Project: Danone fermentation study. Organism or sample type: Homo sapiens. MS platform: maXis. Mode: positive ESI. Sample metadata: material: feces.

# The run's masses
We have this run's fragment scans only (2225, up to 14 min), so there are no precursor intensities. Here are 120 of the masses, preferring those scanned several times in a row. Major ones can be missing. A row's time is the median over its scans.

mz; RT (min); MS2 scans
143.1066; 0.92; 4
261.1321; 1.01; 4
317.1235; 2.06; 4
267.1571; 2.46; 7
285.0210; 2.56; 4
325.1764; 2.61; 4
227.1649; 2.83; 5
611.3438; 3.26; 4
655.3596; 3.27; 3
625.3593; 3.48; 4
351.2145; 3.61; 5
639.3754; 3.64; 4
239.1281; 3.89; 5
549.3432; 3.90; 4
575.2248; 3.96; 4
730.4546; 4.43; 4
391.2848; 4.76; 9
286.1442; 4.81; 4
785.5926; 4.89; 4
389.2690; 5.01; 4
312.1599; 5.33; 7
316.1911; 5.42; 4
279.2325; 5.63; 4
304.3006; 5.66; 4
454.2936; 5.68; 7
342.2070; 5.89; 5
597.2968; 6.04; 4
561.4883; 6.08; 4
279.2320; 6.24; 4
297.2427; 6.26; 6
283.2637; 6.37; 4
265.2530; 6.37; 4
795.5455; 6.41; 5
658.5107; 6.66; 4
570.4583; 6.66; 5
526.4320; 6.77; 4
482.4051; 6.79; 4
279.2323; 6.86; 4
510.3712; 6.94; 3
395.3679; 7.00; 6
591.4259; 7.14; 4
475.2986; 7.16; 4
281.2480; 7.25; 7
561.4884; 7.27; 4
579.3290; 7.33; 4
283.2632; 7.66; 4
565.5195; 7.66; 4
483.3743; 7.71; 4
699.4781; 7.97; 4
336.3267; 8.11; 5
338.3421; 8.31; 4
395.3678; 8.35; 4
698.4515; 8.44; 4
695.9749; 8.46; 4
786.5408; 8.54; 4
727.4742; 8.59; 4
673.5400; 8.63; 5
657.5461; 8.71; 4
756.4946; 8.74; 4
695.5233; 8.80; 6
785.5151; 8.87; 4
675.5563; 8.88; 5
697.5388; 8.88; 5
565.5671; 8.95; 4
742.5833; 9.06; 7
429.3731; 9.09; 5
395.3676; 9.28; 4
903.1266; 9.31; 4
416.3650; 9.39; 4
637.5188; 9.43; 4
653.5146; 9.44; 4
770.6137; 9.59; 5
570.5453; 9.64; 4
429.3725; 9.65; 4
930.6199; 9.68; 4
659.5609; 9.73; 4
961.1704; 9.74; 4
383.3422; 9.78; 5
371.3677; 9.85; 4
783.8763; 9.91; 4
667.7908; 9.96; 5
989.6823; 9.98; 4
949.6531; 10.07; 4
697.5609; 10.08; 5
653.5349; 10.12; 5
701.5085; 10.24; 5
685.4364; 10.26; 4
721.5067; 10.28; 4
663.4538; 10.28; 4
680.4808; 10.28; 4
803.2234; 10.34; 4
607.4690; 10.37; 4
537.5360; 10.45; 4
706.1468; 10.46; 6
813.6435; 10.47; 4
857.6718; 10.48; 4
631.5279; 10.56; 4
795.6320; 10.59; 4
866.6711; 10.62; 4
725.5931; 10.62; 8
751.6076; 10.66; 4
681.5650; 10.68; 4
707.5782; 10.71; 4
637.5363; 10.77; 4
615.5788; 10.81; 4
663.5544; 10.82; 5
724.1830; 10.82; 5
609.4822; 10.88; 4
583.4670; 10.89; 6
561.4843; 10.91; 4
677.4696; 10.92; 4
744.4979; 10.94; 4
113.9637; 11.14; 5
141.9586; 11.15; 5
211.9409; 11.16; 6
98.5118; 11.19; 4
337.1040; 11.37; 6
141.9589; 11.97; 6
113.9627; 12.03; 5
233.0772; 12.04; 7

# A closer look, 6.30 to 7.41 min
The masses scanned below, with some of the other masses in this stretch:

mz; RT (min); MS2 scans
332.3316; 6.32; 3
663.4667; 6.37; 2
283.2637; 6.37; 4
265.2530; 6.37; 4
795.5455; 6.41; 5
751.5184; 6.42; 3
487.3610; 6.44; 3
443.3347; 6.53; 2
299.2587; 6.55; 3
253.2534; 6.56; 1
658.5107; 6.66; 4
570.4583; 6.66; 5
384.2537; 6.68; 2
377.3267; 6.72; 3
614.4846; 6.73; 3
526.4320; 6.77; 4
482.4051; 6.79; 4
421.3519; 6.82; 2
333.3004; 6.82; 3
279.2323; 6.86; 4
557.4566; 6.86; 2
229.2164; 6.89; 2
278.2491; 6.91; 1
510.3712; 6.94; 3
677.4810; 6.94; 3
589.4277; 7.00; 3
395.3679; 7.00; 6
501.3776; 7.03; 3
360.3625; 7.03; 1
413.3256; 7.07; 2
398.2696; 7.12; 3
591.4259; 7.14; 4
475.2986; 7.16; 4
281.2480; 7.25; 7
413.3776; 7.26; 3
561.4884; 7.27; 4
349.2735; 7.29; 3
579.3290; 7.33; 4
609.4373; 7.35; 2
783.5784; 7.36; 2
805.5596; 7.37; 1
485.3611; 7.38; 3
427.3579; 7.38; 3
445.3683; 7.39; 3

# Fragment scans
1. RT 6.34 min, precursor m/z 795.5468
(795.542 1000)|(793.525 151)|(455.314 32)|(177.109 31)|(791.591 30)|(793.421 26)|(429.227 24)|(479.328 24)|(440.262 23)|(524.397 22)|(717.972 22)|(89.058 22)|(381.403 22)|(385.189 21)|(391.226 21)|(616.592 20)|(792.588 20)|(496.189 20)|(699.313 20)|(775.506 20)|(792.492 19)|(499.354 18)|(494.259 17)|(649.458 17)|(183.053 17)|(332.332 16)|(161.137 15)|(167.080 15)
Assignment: Best ion formula, uncertain: C39H80NaO14+. This ion alone may not settle the call.

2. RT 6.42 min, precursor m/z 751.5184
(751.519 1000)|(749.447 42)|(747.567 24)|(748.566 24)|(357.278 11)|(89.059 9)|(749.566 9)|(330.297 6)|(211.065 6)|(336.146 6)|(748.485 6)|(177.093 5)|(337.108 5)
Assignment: Best ion formula, uncertain: C37H76NaO13+. This ion alone may not settle the call.

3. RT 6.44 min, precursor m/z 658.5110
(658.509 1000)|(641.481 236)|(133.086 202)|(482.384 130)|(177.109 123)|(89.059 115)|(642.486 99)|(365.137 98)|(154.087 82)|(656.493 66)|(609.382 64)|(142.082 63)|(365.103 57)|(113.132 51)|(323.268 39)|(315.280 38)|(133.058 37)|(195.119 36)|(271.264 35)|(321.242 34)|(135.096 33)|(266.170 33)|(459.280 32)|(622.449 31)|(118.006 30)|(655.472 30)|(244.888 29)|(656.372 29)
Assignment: Peaks explained: 321.242 C20H33O3+, 271.264 C17H35O2+, 154.087 C8H12NO2+, 133.086 C6H13O3+. Best ion formula, uncertain: C33H72NO11+.

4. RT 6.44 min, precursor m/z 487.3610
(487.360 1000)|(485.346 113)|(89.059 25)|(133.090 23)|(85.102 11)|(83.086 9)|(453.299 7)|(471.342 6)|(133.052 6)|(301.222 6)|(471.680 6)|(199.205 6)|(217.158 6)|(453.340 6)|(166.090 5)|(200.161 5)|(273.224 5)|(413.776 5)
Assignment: Best ion formula, uncertain: C25H52NaO7+. This ion alone may not settle the call.

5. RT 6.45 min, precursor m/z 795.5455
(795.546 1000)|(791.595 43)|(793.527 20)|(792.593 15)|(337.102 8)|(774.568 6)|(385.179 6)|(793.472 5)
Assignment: Best ion formula, uncertain: C39H80NaO14+. This ion alone may not settle the call.

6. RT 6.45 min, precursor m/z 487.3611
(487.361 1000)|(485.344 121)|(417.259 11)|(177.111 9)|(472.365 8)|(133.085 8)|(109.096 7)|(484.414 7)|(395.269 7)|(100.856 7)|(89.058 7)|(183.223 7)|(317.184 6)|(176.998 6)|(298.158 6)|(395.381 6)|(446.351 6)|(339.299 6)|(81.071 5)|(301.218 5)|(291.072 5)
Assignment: Best ion formula, uncertain: C25H52NaO7+. This ion alone may not settle the call.

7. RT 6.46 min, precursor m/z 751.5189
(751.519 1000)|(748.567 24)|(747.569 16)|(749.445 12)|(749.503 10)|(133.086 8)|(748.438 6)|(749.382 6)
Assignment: Best ion formula, uncertain: C37H76NaO13+. This ion alone may not settle the call.

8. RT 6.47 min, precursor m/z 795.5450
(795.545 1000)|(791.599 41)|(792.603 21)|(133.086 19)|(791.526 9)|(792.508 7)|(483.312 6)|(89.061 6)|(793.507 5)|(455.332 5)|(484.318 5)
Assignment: Best ion formula, uncertain: C39H80NaO14+. This ion alone may not settle the call.

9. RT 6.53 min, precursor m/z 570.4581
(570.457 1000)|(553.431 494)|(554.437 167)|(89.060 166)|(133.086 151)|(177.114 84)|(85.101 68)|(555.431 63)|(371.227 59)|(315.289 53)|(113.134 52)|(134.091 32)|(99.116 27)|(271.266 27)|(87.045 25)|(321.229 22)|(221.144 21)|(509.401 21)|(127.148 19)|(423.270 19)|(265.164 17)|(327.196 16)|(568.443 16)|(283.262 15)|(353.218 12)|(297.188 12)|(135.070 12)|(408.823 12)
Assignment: Losses from the precursor: NH3 to 553.431. Best ion formula, uncertain: C29H64NO9+. The call may need more than this one scan.
Candidates for C29H60O9 [M+NH4]+, with the chance of each: CCCCCCCCCCCCCOCCOCCOCCOCCOCCOCCOCCOCCO, p=0.26 | CC(C)CCCCCCCCCCOCCOCCOCCOCCOCCOCCOCCOCCO, p=0.06 | other, p=0.68

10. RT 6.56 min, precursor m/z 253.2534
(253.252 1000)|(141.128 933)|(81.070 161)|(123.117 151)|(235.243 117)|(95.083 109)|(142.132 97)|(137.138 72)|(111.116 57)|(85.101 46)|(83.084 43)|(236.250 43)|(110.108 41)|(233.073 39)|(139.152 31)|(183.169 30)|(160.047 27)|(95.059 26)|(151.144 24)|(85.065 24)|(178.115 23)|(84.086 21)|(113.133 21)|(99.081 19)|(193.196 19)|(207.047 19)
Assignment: Losses from the precursor: H2O to 235.243. Fragments: 141.128 C9H17O+, 123.117 C9H15+, 111.116 C8H15+, 81.070 C6H9+. C17H33O+; most likely C17H32O as [M+H]+. No structure assigned.

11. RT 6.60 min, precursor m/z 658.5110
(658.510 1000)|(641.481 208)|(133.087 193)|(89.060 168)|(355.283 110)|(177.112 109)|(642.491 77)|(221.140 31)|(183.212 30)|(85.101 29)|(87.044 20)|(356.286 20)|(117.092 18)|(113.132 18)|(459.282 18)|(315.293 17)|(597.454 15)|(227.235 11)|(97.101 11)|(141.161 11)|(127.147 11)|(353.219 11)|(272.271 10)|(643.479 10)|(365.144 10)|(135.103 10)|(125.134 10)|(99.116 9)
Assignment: Fragment formulas: 355.283 C21H39O4+, 177.112 C8H17O4+, 133.087 C6H13O3+, 89.060 C4H9O2+. Ion formula C33H72NO11+; adduct and structure open. Class: Organooxygen compounds.

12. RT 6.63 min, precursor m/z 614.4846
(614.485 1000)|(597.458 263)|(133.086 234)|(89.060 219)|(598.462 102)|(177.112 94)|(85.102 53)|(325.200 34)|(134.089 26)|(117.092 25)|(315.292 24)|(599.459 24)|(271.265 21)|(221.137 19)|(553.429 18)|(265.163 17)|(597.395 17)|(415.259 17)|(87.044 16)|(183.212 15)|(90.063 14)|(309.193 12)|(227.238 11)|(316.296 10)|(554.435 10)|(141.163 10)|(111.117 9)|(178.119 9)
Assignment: Losses from the precursor: NH3 to 597.458. Tentatively CCCCCCCCCCCCCOCCOCCOCCOCCOCCOCCOCCOCCOCCO or a related isomer (C31H64O10, [M+NH4]+). Class: Organooxygen compounds.
Candidates for C31H64O10 [M+NH4]+, with the chance of each: CCCCCCCCCCCCCOCCOCCOCCOCCOCCOCCOCCOCCOCCO, p=0.37 | CC(C)CCCCCCCCCCOCCOCCOCCOCCOCCOCCOCCOCCOCCO, p=0.06 | CCCCCCCCCCC(C)COCCOCCOCCOCCOCCOCCOCCOCCOCCO, p=0.04 | other, p=0.53

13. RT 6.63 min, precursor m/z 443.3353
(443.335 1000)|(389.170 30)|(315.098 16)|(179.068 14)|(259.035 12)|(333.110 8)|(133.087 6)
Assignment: Best ion formula, uncertain: C23H48NaO6+. This ion alone may not settle the call.

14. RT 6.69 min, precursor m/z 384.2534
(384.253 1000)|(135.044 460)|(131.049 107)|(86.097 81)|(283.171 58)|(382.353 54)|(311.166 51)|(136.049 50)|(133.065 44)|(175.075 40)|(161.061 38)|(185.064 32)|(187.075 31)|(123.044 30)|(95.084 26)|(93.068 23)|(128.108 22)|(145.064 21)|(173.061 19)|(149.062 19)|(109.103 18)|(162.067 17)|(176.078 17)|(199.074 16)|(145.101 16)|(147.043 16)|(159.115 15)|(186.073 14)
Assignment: Fragments: 187.075 C12H11O2+, 175.075 C11H11O2+, 135.044 C8H7O2+, 133.065 C9H9O+, 131.049 C9H7O+, 86.097 C5H12N+. Tentatively guineensine, CC(C)CNC(=O)C=CC=CCCCCCCC=Cc1ccc2c(c1)OCO2 or a related isomer (C24H33NO3, [M+H]+). Class: Benzodioxoles.

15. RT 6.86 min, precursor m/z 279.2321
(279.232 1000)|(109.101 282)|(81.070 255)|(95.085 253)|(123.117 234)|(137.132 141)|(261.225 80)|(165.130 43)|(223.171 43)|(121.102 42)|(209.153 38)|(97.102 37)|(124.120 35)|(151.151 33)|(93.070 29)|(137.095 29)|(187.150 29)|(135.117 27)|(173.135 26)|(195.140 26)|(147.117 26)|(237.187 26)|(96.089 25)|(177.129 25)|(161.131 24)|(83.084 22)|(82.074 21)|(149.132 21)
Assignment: Assigned ions: 137.132 C10H17+, 123.117 C9H15+, 121.102 C9H13+, 109.101 C8H13+, 95.085 C7H11+, 81.070 C6H9+. Probably FA 18:3, C18H30O2, as [M+H]+.

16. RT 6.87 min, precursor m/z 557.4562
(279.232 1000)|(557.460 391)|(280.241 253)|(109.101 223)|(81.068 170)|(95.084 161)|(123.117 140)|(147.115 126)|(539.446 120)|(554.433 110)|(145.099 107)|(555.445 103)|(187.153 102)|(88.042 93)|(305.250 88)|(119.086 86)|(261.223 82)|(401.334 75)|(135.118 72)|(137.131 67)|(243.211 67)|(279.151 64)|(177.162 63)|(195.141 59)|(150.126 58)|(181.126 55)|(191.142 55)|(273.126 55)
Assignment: Elutes with scan 15, and the two masses fit one molecule, C18H30O2, as [M+H]+ there and [2M+H]+ here. The ion is then C36H61O4+.

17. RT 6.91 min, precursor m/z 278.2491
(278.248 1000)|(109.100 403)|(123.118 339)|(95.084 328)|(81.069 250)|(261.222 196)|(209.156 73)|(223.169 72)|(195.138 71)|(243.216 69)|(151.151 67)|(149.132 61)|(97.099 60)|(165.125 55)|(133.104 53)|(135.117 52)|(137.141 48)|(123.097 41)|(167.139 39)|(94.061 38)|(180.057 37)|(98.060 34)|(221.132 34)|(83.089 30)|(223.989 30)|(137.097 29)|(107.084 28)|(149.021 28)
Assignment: Losses from the precursor: NH3 to 261.222. Small ions: 135.117 C10H15+, 98.060 C5H8NO+.

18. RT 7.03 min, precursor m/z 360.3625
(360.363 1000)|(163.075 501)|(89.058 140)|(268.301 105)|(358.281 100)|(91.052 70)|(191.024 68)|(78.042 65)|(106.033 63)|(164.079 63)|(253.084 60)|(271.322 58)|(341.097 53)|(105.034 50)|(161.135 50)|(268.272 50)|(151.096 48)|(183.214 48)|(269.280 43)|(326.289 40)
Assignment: Best ion formula, uncertain: C25H46N+.

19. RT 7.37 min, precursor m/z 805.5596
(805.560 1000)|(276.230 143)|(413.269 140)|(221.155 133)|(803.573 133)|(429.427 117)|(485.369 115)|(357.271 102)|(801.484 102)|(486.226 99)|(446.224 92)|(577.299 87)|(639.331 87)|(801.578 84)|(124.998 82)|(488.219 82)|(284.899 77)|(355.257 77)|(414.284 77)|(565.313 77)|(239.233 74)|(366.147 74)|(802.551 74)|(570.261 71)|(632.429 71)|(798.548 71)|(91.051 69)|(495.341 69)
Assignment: Best ion formula, uncertain: C48H78NaO8+. This ion alone may not settle the call.

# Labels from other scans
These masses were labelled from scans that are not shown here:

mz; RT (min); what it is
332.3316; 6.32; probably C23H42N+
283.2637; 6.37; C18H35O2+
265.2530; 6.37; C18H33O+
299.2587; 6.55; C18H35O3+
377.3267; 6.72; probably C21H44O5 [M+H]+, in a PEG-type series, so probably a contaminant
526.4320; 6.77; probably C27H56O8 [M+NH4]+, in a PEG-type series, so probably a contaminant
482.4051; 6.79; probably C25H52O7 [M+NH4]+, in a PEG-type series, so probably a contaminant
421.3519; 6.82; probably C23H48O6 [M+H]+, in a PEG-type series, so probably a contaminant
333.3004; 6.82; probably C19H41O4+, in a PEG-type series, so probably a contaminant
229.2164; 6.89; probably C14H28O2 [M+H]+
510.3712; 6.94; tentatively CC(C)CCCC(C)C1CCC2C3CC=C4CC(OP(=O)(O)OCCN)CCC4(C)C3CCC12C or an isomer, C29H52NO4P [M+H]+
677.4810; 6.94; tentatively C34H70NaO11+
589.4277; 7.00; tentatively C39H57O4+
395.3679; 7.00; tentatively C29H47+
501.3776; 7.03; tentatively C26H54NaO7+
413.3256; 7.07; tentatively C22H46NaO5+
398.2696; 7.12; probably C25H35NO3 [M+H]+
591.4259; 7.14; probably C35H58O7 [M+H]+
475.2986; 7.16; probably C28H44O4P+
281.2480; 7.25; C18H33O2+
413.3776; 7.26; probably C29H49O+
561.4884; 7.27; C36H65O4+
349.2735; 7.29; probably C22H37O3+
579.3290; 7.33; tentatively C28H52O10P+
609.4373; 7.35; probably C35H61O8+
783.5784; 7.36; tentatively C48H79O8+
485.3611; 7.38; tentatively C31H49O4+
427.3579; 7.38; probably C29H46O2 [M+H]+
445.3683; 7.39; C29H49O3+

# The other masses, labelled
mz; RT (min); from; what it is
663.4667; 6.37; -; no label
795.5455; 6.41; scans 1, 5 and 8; tentatively C39H80NaO14+
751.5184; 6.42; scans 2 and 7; tentatively C37H76NaO13+
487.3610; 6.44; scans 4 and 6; tentatively C25H52NaO7+
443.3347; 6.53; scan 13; tentatively C23H48NaO6+
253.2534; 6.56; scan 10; probably C17H32O [M+H]+
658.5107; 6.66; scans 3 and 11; tentatively C33H72NO11+, in a PEG-type series, so probably a contaminant
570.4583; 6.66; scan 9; tentatively C29H64NO9+, in a PEG-type series, so probably a contaminant
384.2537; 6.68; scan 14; tentatively guineensine or an isomer, C24H33NO3 [M+H]+
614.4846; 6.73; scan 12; tentatively CCCCCCCCCCCCCOCCOCCOCCOCCOCCOCCOCCOCCOCCO or an isomer, C31H64O10 [M+NH4]+, usually a lab contaminant
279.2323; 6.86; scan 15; likely FA 18:3, C18H30O2 [M+H]+
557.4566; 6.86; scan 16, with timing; probably [2M+H]+ of the molecule that gives 279.2323 (likely FA 18:3)
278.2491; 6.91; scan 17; no label
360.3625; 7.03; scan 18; tentatively C25H46N+
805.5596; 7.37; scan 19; tentatively C48H78NaO8+

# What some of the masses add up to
- At 6.86 min, 2 masses probably come from one molecule, likely FA 18:3 (C18H30O2): 279.2323 [M+H]+ and 557.4566 [2M+H]+.